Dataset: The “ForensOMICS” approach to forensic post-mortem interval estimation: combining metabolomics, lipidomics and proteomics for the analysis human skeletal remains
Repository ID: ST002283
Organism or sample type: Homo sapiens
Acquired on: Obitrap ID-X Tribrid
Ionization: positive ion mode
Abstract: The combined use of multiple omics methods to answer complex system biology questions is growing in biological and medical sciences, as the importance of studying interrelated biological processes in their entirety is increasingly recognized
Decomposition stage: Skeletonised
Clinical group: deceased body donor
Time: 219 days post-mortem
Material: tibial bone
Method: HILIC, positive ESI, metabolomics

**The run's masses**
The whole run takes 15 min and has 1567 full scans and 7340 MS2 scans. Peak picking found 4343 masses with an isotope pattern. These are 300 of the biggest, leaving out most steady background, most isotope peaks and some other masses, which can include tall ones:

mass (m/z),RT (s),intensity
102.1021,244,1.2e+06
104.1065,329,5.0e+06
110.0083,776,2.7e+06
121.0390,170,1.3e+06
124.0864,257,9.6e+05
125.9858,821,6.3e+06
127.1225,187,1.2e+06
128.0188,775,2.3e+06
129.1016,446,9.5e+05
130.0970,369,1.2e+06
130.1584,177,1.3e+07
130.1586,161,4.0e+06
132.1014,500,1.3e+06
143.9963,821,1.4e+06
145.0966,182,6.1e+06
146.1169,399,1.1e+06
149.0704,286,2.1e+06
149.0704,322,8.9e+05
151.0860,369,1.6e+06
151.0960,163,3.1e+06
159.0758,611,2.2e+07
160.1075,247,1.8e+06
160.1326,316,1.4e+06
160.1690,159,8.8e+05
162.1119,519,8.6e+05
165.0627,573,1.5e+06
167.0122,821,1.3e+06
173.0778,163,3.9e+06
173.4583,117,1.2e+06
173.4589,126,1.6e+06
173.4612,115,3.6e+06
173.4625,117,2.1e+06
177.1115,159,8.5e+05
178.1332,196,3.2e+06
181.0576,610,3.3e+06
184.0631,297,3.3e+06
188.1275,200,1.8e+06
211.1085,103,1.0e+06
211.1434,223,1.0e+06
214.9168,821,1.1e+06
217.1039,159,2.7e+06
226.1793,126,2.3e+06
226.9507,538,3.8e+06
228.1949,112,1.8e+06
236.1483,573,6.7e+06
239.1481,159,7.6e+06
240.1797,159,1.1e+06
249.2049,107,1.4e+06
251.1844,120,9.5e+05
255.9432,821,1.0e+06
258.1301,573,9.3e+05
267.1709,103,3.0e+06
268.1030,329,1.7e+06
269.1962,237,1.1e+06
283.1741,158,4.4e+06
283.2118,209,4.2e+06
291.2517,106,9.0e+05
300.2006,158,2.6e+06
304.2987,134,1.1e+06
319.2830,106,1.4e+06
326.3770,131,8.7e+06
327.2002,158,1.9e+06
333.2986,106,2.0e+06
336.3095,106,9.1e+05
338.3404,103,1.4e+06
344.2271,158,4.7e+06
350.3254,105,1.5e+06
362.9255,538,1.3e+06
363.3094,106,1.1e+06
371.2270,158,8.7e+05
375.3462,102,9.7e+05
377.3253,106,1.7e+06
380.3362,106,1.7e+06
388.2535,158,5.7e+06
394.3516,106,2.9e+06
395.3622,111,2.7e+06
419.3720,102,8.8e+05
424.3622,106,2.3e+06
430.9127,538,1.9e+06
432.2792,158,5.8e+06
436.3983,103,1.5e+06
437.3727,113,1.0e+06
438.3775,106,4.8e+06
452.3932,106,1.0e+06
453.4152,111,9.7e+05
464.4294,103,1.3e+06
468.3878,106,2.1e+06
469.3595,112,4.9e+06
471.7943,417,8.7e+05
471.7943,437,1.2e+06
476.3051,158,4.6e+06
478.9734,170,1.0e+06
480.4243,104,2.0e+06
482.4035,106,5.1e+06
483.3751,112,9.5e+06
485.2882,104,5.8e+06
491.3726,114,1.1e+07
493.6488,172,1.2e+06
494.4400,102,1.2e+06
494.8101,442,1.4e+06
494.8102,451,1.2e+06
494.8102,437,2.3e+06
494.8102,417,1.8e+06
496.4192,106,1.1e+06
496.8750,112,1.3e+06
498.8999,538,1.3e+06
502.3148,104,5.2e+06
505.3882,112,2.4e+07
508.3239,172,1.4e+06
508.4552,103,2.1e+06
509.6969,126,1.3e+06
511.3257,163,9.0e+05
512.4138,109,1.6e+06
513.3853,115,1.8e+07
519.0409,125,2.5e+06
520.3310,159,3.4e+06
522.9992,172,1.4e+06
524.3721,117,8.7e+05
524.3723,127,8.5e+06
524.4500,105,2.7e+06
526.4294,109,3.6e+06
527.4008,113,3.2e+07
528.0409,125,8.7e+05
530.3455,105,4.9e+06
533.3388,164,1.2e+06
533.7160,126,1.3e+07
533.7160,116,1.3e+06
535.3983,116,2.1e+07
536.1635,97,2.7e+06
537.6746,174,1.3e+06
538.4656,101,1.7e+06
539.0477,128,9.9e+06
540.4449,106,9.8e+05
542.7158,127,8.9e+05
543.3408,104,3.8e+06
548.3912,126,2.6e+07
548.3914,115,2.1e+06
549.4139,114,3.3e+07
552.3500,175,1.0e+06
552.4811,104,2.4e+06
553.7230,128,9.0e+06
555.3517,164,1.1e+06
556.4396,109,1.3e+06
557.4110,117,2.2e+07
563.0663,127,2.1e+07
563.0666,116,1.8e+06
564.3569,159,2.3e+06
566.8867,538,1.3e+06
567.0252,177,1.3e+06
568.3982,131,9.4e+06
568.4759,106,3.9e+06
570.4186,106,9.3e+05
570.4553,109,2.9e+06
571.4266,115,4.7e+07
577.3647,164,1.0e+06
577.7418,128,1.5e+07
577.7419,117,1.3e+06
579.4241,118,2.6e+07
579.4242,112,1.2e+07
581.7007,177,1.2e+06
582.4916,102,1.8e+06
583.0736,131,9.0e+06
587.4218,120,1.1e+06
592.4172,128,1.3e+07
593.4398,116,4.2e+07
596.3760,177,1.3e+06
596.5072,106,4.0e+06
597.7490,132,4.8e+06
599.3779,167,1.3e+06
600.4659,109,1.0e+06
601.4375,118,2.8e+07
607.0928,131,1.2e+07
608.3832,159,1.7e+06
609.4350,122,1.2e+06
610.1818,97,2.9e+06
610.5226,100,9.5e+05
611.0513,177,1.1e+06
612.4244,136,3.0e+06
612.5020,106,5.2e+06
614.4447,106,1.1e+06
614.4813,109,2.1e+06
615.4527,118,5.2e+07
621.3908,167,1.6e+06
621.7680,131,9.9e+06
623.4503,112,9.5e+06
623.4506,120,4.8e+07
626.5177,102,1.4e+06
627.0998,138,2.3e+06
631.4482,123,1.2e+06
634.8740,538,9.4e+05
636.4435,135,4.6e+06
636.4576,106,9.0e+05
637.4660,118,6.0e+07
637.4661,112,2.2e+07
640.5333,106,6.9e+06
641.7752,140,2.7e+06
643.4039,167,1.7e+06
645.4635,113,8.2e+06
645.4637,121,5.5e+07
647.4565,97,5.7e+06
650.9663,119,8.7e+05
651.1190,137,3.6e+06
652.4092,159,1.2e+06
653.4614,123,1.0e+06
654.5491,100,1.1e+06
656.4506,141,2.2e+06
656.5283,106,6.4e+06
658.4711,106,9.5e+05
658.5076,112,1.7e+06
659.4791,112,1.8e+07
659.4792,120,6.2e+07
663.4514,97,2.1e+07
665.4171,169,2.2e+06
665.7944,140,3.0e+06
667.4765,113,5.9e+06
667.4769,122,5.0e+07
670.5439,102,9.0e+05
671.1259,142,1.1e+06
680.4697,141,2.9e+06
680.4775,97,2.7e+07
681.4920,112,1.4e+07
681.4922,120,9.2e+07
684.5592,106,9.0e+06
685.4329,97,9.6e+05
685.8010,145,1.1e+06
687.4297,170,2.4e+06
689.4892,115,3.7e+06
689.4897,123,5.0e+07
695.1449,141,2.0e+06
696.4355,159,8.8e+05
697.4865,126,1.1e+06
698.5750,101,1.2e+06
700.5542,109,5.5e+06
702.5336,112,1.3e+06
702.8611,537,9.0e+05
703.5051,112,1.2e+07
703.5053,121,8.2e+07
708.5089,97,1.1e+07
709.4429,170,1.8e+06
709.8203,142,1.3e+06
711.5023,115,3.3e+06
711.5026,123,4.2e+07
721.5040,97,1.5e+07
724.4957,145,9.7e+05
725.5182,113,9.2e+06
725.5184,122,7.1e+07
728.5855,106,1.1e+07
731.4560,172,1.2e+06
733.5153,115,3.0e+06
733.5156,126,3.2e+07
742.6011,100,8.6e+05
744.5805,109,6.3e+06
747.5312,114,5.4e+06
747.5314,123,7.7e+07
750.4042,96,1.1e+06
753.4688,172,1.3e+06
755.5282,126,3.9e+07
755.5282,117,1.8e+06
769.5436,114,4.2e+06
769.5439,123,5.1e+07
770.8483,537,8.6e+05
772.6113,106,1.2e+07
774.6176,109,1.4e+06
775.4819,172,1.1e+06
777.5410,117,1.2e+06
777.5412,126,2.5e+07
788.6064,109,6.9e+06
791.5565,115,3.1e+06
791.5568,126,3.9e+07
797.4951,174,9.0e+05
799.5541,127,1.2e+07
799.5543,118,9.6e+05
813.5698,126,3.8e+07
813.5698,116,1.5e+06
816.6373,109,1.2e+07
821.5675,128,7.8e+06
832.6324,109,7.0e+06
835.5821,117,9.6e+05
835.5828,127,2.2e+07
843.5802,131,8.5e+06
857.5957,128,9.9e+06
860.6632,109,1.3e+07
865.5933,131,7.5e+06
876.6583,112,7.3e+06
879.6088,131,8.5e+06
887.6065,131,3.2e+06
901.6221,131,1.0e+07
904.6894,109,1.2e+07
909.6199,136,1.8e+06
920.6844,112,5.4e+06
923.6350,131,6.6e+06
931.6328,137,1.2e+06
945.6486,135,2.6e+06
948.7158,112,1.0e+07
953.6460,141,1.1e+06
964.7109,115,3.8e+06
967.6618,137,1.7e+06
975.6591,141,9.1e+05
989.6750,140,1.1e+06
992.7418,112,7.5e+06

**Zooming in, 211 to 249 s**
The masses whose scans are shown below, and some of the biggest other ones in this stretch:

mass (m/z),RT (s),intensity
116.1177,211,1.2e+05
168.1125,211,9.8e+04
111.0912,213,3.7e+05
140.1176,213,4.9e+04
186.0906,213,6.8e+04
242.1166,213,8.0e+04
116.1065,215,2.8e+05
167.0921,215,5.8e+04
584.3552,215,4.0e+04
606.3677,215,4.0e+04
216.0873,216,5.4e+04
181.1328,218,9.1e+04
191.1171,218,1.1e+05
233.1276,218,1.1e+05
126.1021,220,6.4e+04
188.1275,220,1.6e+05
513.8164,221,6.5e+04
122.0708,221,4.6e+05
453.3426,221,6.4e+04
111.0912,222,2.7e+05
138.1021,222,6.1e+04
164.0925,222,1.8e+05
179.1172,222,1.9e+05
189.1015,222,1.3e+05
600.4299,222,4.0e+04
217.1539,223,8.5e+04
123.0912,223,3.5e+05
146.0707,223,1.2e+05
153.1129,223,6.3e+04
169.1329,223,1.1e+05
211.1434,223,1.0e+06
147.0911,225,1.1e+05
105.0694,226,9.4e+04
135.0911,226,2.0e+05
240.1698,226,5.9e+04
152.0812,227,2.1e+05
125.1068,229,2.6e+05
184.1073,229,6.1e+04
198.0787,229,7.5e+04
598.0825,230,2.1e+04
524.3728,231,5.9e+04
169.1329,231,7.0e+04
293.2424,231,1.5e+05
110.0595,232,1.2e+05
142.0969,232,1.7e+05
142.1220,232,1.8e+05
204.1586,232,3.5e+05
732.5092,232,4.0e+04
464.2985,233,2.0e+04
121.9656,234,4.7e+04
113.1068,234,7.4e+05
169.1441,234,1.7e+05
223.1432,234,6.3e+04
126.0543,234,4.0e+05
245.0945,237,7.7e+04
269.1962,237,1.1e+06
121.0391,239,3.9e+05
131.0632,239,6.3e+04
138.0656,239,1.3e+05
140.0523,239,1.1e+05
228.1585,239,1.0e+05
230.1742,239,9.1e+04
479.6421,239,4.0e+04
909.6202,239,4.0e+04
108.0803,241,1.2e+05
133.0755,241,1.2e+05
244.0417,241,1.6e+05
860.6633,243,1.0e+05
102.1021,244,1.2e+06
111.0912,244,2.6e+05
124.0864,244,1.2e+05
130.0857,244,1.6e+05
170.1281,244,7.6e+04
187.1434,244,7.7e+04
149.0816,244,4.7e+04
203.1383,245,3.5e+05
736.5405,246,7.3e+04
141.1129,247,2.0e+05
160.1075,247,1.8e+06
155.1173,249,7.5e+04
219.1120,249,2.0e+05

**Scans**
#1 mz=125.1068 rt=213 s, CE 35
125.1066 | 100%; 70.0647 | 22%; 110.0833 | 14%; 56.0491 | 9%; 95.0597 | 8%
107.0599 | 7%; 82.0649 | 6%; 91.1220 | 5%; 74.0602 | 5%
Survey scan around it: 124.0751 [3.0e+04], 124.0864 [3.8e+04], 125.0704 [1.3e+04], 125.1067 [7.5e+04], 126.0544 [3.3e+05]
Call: Composition C7H13N2+; not identified further. Estimated probability 0.99.
Annotated peaks:
125.1066: precursor
95.0597: C5H7N2+
82.0649: C5H8N+
70.0647: C4H8N+
56.0491: C3H6N+

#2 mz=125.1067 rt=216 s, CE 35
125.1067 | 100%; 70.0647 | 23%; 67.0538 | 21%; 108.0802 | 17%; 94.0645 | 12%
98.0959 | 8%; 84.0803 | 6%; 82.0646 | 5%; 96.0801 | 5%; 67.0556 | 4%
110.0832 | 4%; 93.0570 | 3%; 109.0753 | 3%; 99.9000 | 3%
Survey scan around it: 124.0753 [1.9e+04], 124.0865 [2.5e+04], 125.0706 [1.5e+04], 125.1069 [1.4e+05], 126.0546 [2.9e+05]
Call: Composition C7H13N2+; not identified further. Estimated probability 1.00.
Annotated peaks:
125.1067: precursor
109.0753: C6H9N2+
108.0802: C7H10N+
98.0959: C6H12N+
96.0801: C6H10N+
94.0645: C6H8N+
93.0570: C6H7N+•
84.0803: C5H10N+
82.0646: C5H8N+
70.0647: C4H8N+
67.0538: C5H7+

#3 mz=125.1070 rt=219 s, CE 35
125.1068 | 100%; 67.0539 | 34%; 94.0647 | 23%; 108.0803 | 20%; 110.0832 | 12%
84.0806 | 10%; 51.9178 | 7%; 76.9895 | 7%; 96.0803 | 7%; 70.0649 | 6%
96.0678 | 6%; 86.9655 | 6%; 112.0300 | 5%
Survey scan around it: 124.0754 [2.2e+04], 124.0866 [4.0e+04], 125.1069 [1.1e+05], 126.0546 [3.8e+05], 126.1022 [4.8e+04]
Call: Composition C7H13N2+; not identified further. Estimated probability 1.00.
Annotated peaks:
125.1068: precursor
108.0803: C7H10N+
96.0803: C6H10N+
94.0647: C6H8N+
84.0806: C5H10N+
70.0649: C4H8N+
67.0539: C5H7+

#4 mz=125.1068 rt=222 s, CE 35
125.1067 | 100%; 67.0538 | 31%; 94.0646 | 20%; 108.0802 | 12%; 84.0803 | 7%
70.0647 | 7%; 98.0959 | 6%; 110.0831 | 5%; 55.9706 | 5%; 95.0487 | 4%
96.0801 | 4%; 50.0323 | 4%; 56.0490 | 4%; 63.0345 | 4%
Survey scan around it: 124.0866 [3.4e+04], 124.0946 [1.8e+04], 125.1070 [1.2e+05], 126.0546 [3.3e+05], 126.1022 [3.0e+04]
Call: Composition C7H13N2+; not identified further. Estimated probability 1.00.
Annotated peaks:
125.1067: precursor
108.0802: C7H10N+
98.0959: C6H12N+
96.0801: C6H10N+
94.0646: C6H8N+
84.0803: C5H10N+
70.0647: C4H8N+
67.0538: C5H7+
56.0490: C3H6N+

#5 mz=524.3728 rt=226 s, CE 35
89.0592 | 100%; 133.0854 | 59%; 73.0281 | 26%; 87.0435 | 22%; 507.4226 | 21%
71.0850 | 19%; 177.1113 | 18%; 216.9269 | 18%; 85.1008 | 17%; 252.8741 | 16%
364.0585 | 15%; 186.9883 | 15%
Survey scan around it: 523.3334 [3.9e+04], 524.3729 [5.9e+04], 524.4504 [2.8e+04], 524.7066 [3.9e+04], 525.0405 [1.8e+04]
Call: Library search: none. No formula scored well. The spectrum may be mixed.

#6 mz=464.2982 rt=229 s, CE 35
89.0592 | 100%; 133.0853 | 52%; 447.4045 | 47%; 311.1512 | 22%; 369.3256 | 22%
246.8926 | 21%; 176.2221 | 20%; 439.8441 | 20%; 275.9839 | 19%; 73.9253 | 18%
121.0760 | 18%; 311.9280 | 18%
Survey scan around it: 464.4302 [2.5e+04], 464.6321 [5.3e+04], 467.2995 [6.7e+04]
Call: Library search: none. No formula scored well.

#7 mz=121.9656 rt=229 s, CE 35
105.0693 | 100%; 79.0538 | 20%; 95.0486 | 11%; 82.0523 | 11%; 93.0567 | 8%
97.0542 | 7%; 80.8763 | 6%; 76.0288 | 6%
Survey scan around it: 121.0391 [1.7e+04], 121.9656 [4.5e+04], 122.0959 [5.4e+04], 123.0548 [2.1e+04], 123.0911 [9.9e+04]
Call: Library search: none. No formula scored well. The spectrum may be mixed.

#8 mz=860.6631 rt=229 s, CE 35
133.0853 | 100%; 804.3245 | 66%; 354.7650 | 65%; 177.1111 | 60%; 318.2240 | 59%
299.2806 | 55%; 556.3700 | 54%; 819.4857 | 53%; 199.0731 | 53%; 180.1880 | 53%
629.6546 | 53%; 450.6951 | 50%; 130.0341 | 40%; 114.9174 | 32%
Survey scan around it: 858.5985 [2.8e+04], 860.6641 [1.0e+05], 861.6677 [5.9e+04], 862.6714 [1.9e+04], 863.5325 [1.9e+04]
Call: Best ion formula, uncertain: C44H94NO14+. This scan alone may not settle the call.

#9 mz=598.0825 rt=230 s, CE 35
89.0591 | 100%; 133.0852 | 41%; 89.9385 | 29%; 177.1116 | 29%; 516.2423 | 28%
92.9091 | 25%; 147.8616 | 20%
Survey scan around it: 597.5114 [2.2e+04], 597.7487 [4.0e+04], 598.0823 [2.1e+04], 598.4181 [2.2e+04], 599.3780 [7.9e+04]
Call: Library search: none. No formula scored well. The spectrum may be mixed.

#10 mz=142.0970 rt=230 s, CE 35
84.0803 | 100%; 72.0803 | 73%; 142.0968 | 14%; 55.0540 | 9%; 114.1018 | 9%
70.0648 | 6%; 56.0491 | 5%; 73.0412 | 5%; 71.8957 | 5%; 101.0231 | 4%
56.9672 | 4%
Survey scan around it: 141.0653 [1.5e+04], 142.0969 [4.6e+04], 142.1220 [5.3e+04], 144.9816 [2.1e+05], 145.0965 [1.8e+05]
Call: C6H12N3O+; most likely C6H11N3O as [M+H]+. No structure assigned. Estimated probability 0.88. The spectrum may be mixed.
Structure candidates for C6H11N3O [M+H]+, most likely first:
2-amino-4-propan-2-yl-1,4-dihydroimidazol-5-one, CC(C)C1N=C(N)NC1=O (0.04)
2-amino-4-propyl-1,4-dihydroimidazol-5-one, CCCC1N=C(N)NC1=O (0.03)
4-amino-5-ethyl-5-methyl-1H-imidazol-2-one, CCC1(C)NC(=O)N=C1N (0.03)
2-amino-4-ethyl-4-methyl-1H-imidazol-5-one, CCC1(C)N=C(N)NC1=O (0.03)
none of these (0.87)
Annotated peaks:
142.0968: precursor
114.1018: C5H12N3+
84.0803: C5H10N+
72.0803: C4H10N+
70.0648: C4H8N+
56.0491: C3H6N+
55.0540: C4H7+

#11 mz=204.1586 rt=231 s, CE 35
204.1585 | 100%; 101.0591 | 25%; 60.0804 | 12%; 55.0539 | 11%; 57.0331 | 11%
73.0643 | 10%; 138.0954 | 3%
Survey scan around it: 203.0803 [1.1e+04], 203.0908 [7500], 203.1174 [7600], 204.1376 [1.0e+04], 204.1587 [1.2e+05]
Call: Composition C10H22NO3+; not identified further. Estimated probability 1.00.
Annotated peaks:
204.1585: precursor
101.0591: C5H9O2+
73.0643: C4H9O+
60.0804: C3H10N+
57.0331: C3H5O+
55.0539: C4H7+

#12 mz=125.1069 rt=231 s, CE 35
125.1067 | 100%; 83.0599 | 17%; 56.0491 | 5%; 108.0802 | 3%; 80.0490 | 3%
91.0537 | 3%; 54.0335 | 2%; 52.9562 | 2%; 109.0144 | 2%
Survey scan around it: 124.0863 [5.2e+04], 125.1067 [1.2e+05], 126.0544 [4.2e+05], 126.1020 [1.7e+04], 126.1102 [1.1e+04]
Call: Composition C7H13N2+; not identified further. Estimated probability 0.98.
Annotated peaks:
125.1067: precursor
108.0802: C7H10N+
83.0599: C4H7N2+
80.0490: C5H6N+
56.0491: C3H6N+
54.0335: C3H4N+

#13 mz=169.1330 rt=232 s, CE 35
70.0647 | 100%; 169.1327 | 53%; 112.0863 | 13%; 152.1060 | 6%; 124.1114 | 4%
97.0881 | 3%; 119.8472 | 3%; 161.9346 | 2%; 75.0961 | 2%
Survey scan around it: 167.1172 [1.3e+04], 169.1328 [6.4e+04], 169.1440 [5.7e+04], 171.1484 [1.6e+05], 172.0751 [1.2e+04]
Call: Composition C9H17N2O+; not identified further. Estimated probability 1.00.
Annotated peaks:
169.1327: precursor
152.1060: C9H14NO+
70.0647: C4H8N+

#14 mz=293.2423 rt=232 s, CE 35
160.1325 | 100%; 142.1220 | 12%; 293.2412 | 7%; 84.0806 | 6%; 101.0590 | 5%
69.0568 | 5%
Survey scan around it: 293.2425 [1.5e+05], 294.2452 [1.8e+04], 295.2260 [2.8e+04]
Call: C14H32N2O4, seen as [M+H]+; assigned to Edetol, CC(O)CN(CCN(CC(C)O)CC(C)O)CC(C)O. Estimated probability 0.94. Class: Organonitrogen compounds.
Structure candidates for C14H32N2O4 [M+H]+, most likely first:
Edetol, CC(O)CN(CCN(CC(C)O)CC(C)O)CC(C)O (0.94)
none of these (0.06)
Annotated peaks:
293.2412: precursor
160.1325: C8H18NO2+ (*CCN(CC(C)O)CC(C)O)
142.1220: C8H16NO+
101.0590: C5H9O2+
84.0806: C5H10N+

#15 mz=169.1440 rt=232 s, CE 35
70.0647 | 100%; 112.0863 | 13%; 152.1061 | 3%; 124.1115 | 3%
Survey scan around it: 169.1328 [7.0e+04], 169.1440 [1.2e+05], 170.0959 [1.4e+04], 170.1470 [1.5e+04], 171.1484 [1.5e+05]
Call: C8H17N4+; most likely C8H16N4 as [M+H]+. No structure assigned. Estimated probability 0.74.
Annotated peaks:
112.0863: C5H10N3+
70.0647: C4H8N+

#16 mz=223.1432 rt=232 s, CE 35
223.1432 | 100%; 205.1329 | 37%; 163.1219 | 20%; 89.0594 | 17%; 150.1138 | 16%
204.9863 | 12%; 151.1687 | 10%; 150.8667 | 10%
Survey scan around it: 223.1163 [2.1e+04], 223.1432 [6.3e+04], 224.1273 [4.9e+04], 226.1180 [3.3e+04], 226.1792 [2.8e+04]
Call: Best ion formula, uncertain: C12H19N2O2+. Estimated probability 0.86.
Annotated peaks:
223.1432: precursor
205.1329: C12H17N2O+
163.1219: C10H15N2+
150.1138: C9H14N2+•

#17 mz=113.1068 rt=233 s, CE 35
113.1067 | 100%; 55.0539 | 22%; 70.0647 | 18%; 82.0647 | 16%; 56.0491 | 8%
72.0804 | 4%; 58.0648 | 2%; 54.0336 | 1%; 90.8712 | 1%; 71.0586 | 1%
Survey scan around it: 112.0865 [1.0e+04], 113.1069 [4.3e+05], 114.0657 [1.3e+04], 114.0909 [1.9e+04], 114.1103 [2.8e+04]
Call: C6H13N2+; most likely C6H12N2 as [M+H]+. No structure assigned. Estimated probability 0.95.
Annotated peaks:
113.1067: precursor
82.0647: C5H8N+
72.0804: C4H10N+
70.0647: C4H8N+
58.0648: C3H8N+
56.0491: C3H6N+
55.0539: C4H7+
54.0336: C3H4N+

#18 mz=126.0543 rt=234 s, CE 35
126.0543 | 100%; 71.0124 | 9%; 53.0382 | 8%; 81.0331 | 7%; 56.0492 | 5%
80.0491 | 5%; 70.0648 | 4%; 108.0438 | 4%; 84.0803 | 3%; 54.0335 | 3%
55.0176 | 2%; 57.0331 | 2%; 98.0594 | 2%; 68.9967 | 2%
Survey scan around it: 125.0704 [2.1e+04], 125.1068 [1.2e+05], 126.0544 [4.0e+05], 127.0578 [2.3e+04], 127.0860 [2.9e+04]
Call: C6H8NO2+; most likely C6H7NO2 as [M+H]+. No structure assigned. Estimated probability 0.99.
Structure candidates for C6H7NO2 [M+H]+, most likely first:
2-methyl-4H-1,4-oxazepin-5-one, CC1=CNC(=O)C=CO1 (0.06)
Cc1occc(=O)c1N (in silico) (0.04)
Cc1c(N)occc1=O (in silico) (0.03)
none of these (0.87)
Annotated peaks:
126.0543: precursor
108.0438: C6H6NO+
98.0594: C5H8NO+
81.0331: C5H5O+
80.0491: C5H6N+
71.0124: C3H3O2+
70.0648: C4H8N+
68.9967: C3HO2+
57.0331: C3H5O+
56.0492: C3H6N+
55.0176: C3H3O+
54.0335: C3H4N+
53.0382: C4H5+

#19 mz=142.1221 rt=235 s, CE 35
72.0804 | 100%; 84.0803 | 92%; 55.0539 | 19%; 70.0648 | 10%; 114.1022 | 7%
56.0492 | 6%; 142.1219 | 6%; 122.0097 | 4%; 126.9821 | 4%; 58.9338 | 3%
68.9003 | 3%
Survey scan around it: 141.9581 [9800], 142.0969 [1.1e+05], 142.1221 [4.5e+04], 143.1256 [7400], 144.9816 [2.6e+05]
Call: Appears at about the same time as scan 14, which has this ion among its fragments, so it may be a piece broken off in the ion source. Without that clue: [M+H]+ of C8H15NO; best candidate, uncertain: Pelletierine, CC(=O)CC1CCCCN1. Estimated probability 0.66. The spectrum may be mixed.
Structure candidates for C8H15NO [M+H]+, most likely first:
Pelletierine, CC(=O)CC1CCCCN1 (0.66)
none of these (0.34)
Annotated peaks:
142.1219: precursor
84.0803: C5H10N+
72.0804: C4H10N+
70.0648: C4H8N+
56.0492: C3H6N+
55.0539: C4H7+

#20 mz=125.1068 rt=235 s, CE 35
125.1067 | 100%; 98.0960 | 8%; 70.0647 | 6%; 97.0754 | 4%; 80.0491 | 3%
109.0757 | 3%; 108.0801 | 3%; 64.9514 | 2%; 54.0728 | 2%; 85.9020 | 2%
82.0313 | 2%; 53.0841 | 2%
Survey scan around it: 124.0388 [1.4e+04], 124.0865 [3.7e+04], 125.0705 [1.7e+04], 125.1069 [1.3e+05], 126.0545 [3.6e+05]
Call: Composition C7H13N2+; not identified further. Estimated probability 0.96.
Annotated peaks:
125.1067: precursor
109.0757: C6H9N2+
108.0801: C7H10N+
98.0960: C6H12N+
97.0754: C5H9N2+
80.0491: C5H6N+
70.0647: C4H8N+

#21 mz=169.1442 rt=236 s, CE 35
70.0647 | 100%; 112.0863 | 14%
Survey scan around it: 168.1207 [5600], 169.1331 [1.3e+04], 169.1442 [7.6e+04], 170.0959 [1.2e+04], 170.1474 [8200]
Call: Composition C8H17N4+; not identified further. Estimated probability 0.95.
Structure candidates for C8H16N4 [M+H]+, most likely first:
1,3,6,8-tetraazatricyclo[4,4,1,1(3,8)]dodecane, C1CN2CN3CCN(CN1C3)C2 (0.11)
none of these (0.89)
Annotated peaks:
112.0863: C5H10N3+
70.0647: C4H8N+

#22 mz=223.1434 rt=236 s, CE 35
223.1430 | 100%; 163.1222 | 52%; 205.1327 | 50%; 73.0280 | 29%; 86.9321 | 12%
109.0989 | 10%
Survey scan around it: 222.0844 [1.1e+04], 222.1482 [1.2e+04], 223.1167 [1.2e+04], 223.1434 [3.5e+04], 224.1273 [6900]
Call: Composition C12H19N2O2+; not identified further. Estimated probability 0.98.
Annotated peaks:
223.1430: precursor
205.1327: C12H17N2O+
163.1222: C10H15N2+
73.0280: C3H5O2+

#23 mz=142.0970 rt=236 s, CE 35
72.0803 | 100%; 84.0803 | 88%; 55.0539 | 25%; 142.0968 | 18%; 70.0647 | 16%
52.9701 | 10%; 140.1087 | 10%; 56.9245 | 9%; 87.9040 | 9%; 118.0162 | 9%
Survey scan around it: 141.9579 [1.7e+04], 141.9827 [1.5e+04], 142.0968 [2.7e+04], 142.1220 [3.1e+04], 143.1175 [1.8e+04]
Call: C6H12N3O+; most likely C6H11N3O as [M+H]+. No structure assigned. Estimated probability 0.85. The spectrum may be mixed.
Structure candidates for C6H11N3O [M+H]+, most likely first:
2-amino-4-propan-2-yl-1,4-dihydroimidazol-5-one, CC(C)C1N=C(N)NC1=O (0.04)
2-amino-4-propyl-1,4-dihydroimidazol-5-one, CCCC1N=C(N)NC1=O (0.03)
4-amino-5-ethyl-5-methyl-1H-imidazol-2-one, CCC1(C)NC(=O)N=C1N (0.03)
2-amino-4-ethyl-4-methyl-1H-imidazol-5-one, CCC1(C)N=C(N)NC1=O (0.03)
none of these (0.87)
Annotated peaks:
142.0968: precursor
84.0803: C5H10N+
72.0803: C4H10N+
70.0647: C4H8N+
55.0539: C4H7+

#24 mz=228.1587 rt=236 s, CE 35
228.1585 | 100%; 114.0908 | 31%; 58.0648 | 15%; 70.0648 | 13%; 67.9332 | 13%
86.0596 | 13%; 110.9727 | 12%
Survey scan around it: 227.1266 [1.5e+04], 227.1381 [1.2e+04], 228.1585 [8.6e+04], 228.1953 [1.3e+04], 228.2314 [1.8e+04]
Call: Composition C12H22NO3+; not identified further. Estimated probability 0.93.
Annotated peaks:
228.1585: precursor
114.0908: C6H12NO+
86.0596: C4H8NO+
70.0648: C4H8N+
58.0648: C3H8N+

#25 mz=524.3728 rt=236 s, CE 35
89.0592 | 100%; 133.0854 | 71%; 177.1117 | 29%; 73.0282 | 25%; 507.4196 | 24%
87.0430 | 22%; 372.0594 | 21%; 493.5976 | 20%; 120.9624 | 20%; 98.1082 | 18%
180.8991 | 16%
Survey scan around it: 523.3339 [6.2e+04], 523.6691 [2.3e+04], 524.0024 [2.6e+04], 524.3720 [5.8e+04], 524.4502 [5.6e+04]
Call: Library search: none. No formula scored well. The spectrum may be mixed.

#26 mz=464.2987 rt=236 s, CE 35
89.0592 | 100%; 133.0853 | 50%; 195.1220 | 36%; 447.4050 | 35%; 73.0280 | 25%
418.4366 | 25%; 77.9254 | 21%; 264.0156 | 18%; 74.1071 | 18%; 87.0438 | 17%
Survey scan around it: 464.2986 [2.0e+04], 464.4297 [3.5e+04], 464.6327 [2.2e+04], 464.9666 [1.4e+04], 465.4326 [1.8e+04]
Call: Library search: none. Ranked ion formulas (unconfirmed): C26H42NO6+, score 0.49. The spectrum may be mixed.

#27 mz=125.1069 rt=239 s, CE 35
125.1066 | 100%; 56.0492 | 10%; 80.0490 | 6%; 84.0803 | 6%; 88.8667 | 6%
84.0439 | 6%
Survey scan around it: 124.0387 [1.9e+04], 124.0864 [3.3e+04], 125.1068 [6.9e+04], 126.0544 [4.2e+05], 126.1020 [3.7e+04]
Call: Composition C7H13N2+; not identified further. Estimated probability 1.00.
Annotated peaks:
125.1066: precursor
84.0803: C5H10N+
80.0490: C5H6N+
56.0492: C3H6N+

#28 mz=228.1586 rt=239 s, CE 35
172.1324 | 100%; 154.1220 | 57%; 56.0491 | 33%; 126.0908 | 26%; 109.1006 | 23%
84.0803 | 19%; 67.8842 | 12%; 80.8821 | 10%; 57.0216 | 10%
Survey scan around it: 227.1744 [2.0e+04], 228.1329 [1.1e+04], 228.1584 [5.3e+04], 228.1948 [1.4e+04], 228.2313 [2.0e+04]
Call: Composition C12H22NO3+; not identified further. Estimated probability 0.98.
Annotated peaks:
172.1324: C9H18NO2+
154.1220: C9H16NO+
126.0908: C7H12NO+
109.1006: C8H13+
84.0803: C5H10N+
56.0491: C3H6N+

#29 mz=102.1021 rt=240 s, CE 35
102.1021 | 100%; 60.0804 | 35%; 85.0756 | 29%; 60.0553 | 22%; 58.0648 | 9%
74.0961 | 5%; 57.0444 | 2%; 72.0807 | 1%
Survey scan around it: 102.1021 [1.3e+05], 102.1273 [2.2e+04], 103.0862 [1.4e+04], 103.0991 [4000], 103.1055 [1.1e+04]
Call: [M+H]+ of C4H11N3; best candidate, uncertain: 2-propylguanidine, CCCN=C(N)N. Estimated probability 0.53. Class: Organonitrogen compounds.
Structure candidates for C4H11N3 [M+H]+, most likely first:
2-propylguanidine, CCCN=C(N)N (0.53)
none of these (0.47)
Annotated peaks:
102.1021: precursor
85.0756: C4H9N2+
60.0804: C3H10N+
58.0648: C3H8N+
57.0444: C2H5N2+

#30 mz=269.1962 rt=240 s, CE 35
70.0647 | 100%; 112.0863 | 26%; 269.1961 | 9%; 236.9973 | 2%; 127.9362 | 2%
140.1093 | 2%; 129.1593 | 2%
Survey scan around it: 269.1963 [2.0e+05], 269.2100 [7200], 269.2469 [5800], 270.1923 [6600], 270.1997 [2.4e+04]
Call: Best ion formula, uncertain: C13H25N4O2+. This scan alone may not settle the call. Estimated probability 0.69.
Annotated peaks:
269.1961: precursor
112.0863: C5H10N3+
70.0647: C4H8N+

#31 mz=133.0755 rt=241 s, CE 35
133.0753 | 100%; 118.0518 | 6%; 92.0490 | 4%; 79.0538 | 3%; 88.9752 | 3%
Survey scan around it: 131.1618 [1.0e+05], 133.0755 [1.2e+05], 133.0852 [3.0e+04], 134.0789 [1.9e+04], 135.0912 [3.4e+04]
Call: Composition C8H9N2+; not identified further. Estimated probability 1.00.
Annotated peaks:
133.0753: precursor
118.0518: C7H6N2+•
92.0490: C6H6N+
79.0538: C6H7+

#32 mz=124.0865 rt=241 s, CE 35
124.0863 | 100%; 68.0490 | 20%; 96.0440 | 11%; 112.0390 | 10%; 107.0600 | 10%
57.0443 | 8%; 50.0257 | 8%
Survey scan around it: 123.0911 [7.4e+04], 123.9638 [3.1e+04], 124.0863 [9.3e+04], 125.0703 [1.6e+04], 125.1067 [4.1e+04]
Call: C6H10N3+; most likely C6H9N3 as [M+H]+. No structure assigned. Estimated probability 0.79.
Structure candidates for C6H9N3 [M+H]+, most likely first:
benzene-1,3,5-triamine, Nc1cc(N)cc(N)c1 (0.12)
1,3,5-triazatetracyclo[3.3.1.03,9.07,9]nonane, C1C2CN3CN4CN1C234 (0.03)
none of these (0.85)
Annotated peaks:
124.0863: precursor
107.0600: C6H7N2+
68.0490: C4H6N+
57.0443: C2H5N2+

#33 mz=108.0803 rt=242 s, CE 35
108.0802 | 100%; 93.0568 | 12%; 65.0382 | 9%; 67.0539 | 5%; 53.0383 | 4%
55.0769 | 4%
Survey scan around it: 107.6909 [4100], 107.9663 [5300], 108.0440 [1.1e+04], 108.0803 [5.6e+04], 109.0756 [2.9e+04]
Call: Composition C7H10N+; not identified further. Estimated probability 1.00. Class: Pyridines and derivatives.
Annotated peaks:
108.0802: precursor
93.0568: C6H7N+•
67.0539: C5H7+
65.0382: C5H5+
53.0383: C4H5+

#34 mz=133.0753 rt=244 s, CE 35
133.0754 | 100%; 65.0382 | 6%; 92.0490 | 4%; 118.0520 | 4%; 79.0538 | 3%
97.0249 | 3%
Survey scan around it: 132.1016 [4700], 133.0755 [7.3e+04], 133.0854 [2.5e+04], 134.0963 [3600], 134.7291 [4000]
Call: Composition C8H9N2+; not identified further. Estimated probability 1.00.
Annotated peaks:
133.0754: precursor
118.0520: C7H6N2+•
92.0490: C6H6N+
79.0538: C6H7+
65.0382: C5H5+

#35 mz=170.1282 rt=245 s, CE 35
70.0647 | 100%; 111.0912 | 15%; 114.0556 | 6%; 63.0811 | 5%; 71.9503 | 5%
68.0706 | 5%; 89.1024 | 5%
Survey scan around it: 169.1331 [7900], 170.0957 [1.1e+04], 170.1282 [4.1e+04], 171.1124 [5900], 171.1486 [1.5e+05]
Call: C8H16N3O+; most likely C8H15N3O as [M+H]+. No structure assigned. Estimated probability 0.88.
Annotated peaks:
111.0912: C6H11N2+
70.0647: C4H8N+

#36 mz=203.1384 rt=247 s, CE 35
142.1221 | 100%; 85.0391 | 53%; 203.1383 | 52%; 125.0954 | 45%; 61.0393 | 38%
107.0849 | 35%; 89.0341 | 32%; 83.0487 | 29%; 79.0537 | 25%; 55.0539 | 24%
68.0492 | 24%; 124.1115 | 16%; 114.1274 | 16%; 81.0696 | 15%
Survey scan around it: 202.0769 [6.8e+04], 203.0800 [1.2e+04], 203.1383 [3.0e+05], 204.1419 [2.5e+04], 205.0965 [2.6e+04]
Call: C9H19N2O3+; most likely C9H18N2O3 as [M+H]+. No structure assigned. Estimated probability 0.90.
Annotated peaks:
203.1383: precursor
142.1221: C8H16NO+
125.0954: C8H13O+
124.1115: C8H14N+
114.1274: C7H16N+
107.0849: C8H11+
89.0341: C2H5N2O2+
85.0391: C3H5N2O+
83.0487: C5H7O+
81.0696: C6H9+
79.0537: C6H7+
68.0492: C4H6N+
55.0539: C4H7+

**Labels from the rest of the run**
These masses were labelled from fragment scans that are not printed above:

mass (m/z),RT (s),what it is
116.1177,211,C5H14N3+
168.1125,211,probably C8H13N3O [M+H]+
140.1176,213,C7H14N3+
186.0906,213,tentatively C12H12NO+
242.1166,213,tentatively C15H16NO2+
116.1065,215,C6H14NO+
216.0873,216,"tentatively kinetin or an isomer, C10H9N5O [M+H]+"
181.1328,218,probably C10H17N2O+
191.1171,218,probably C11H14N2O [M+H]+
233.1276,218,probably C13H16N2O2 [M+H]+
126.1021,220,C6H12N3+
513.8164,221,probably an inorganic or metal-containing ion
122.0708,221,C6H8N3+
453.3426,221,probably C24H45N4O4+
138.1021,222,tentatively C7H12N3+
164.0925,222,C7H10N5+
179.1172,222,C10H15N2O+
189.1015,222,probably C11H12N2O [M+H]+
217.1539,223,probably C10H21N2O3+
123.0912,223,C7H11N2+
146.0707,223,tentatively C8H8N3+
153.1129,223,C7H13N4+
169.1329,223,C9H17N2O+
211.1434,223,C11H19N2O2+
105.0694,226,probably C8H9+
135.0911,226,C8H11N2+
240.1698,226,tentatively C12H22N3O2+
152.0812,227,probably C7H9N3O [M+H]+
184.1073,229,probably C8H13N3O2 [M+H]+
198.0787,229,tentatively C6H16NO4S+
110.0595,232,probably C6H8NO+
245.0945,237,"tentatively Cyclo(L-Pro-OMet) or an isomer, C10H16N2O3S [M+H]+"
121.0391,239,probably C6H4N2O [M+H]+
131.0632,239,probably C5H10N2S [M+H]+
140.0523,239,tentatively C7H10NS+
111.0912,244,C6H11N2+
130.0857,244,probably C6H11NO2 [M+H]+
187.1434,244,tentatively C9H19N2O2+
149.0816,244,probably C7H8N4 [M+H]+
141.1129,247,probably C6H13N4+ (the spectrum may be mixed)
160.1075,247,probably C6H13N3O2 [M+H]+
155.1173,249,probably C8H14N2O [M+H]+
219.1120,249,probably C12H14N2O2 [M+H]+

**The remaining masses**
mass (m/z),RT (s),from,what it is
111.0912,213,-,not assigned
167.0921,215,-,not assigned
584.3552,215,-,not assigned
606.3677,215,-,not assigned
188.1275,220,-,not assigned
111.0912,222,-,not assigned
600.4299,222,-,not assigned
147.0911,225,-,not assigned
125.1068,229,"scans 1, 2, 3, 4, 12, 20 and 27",C7H13N2+
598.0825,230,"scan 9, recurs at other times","not assigned (perhaps background, or a peak's tail)"
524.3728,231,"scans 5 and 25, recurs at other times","not assigned (perhaps background, or a peak's tail)"
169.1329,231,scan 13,C9H17N2O+
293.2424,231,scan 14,"Edetol, C14H32N2O4 [M+H]+, usually a lab contaminant"
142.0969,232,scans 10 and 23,probably C6H11N3O [M+H]+ (the spectrum may be mixed)
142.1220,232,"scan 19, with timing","tentatively Pelletierine, C8H15NO [M+H]+ (the spectrum may be mixed), though it may just be an in-source fragment of the molecule that gives 293.2424 (Edetol), usually a lab contaminant"
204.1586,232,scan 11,C10H22NO3+
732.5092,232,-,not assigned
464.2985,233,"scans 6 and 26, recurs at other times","not assigned (perhaps background, or a peak's tail)"
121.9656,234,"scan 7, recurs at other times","not assigned (perhaps background, or a peak's tail)"
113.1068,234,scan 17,probably C6H12N2 [M+H]+
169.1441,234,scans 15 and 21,probably C8H16N4 [M+H]+
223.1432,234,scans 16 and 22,tentatively C12H19N2O2+
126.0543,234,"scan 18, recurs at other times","probably C6H7NO2 [M+H]+ (perhaps background, or a peak's tail)"
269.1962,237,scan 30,tentatively C13H25N4O2+
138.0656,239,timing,probably [M+NH4]+ of the molecule that gives 121.0391 (C6H4N2O)
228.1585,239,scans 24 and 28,C12H22NO3+
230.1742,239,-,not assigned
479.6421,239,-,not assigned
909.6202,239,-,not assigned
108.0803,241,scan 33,C7H10N+
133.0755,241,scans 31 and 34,C8H9N2+
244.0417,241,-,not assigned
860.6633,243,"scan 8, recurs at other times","tentatively C44H94NO14+ (perhaps background, or a peak's tail)"
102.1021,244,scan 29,"tentatively 2-propylguanidine, C4H11N3 [M+H]+"
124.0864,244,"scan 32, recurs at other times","probably C6H9N3 [M+H]+ (perhaps background, or a peak's tail)"
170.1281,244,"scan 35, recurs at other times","probably C8H15N3O [M+H]+ (perhaps background, or a peak's tail)"
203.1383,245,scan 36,probably C9H18N2O3 [M+H]+
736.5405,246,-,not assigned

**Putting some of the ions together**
- At 239 s, 2 masses probably come from one molecule, C6H4N2O: 121.0391 [M+H]+ and 138.0656 [M+NH4]+.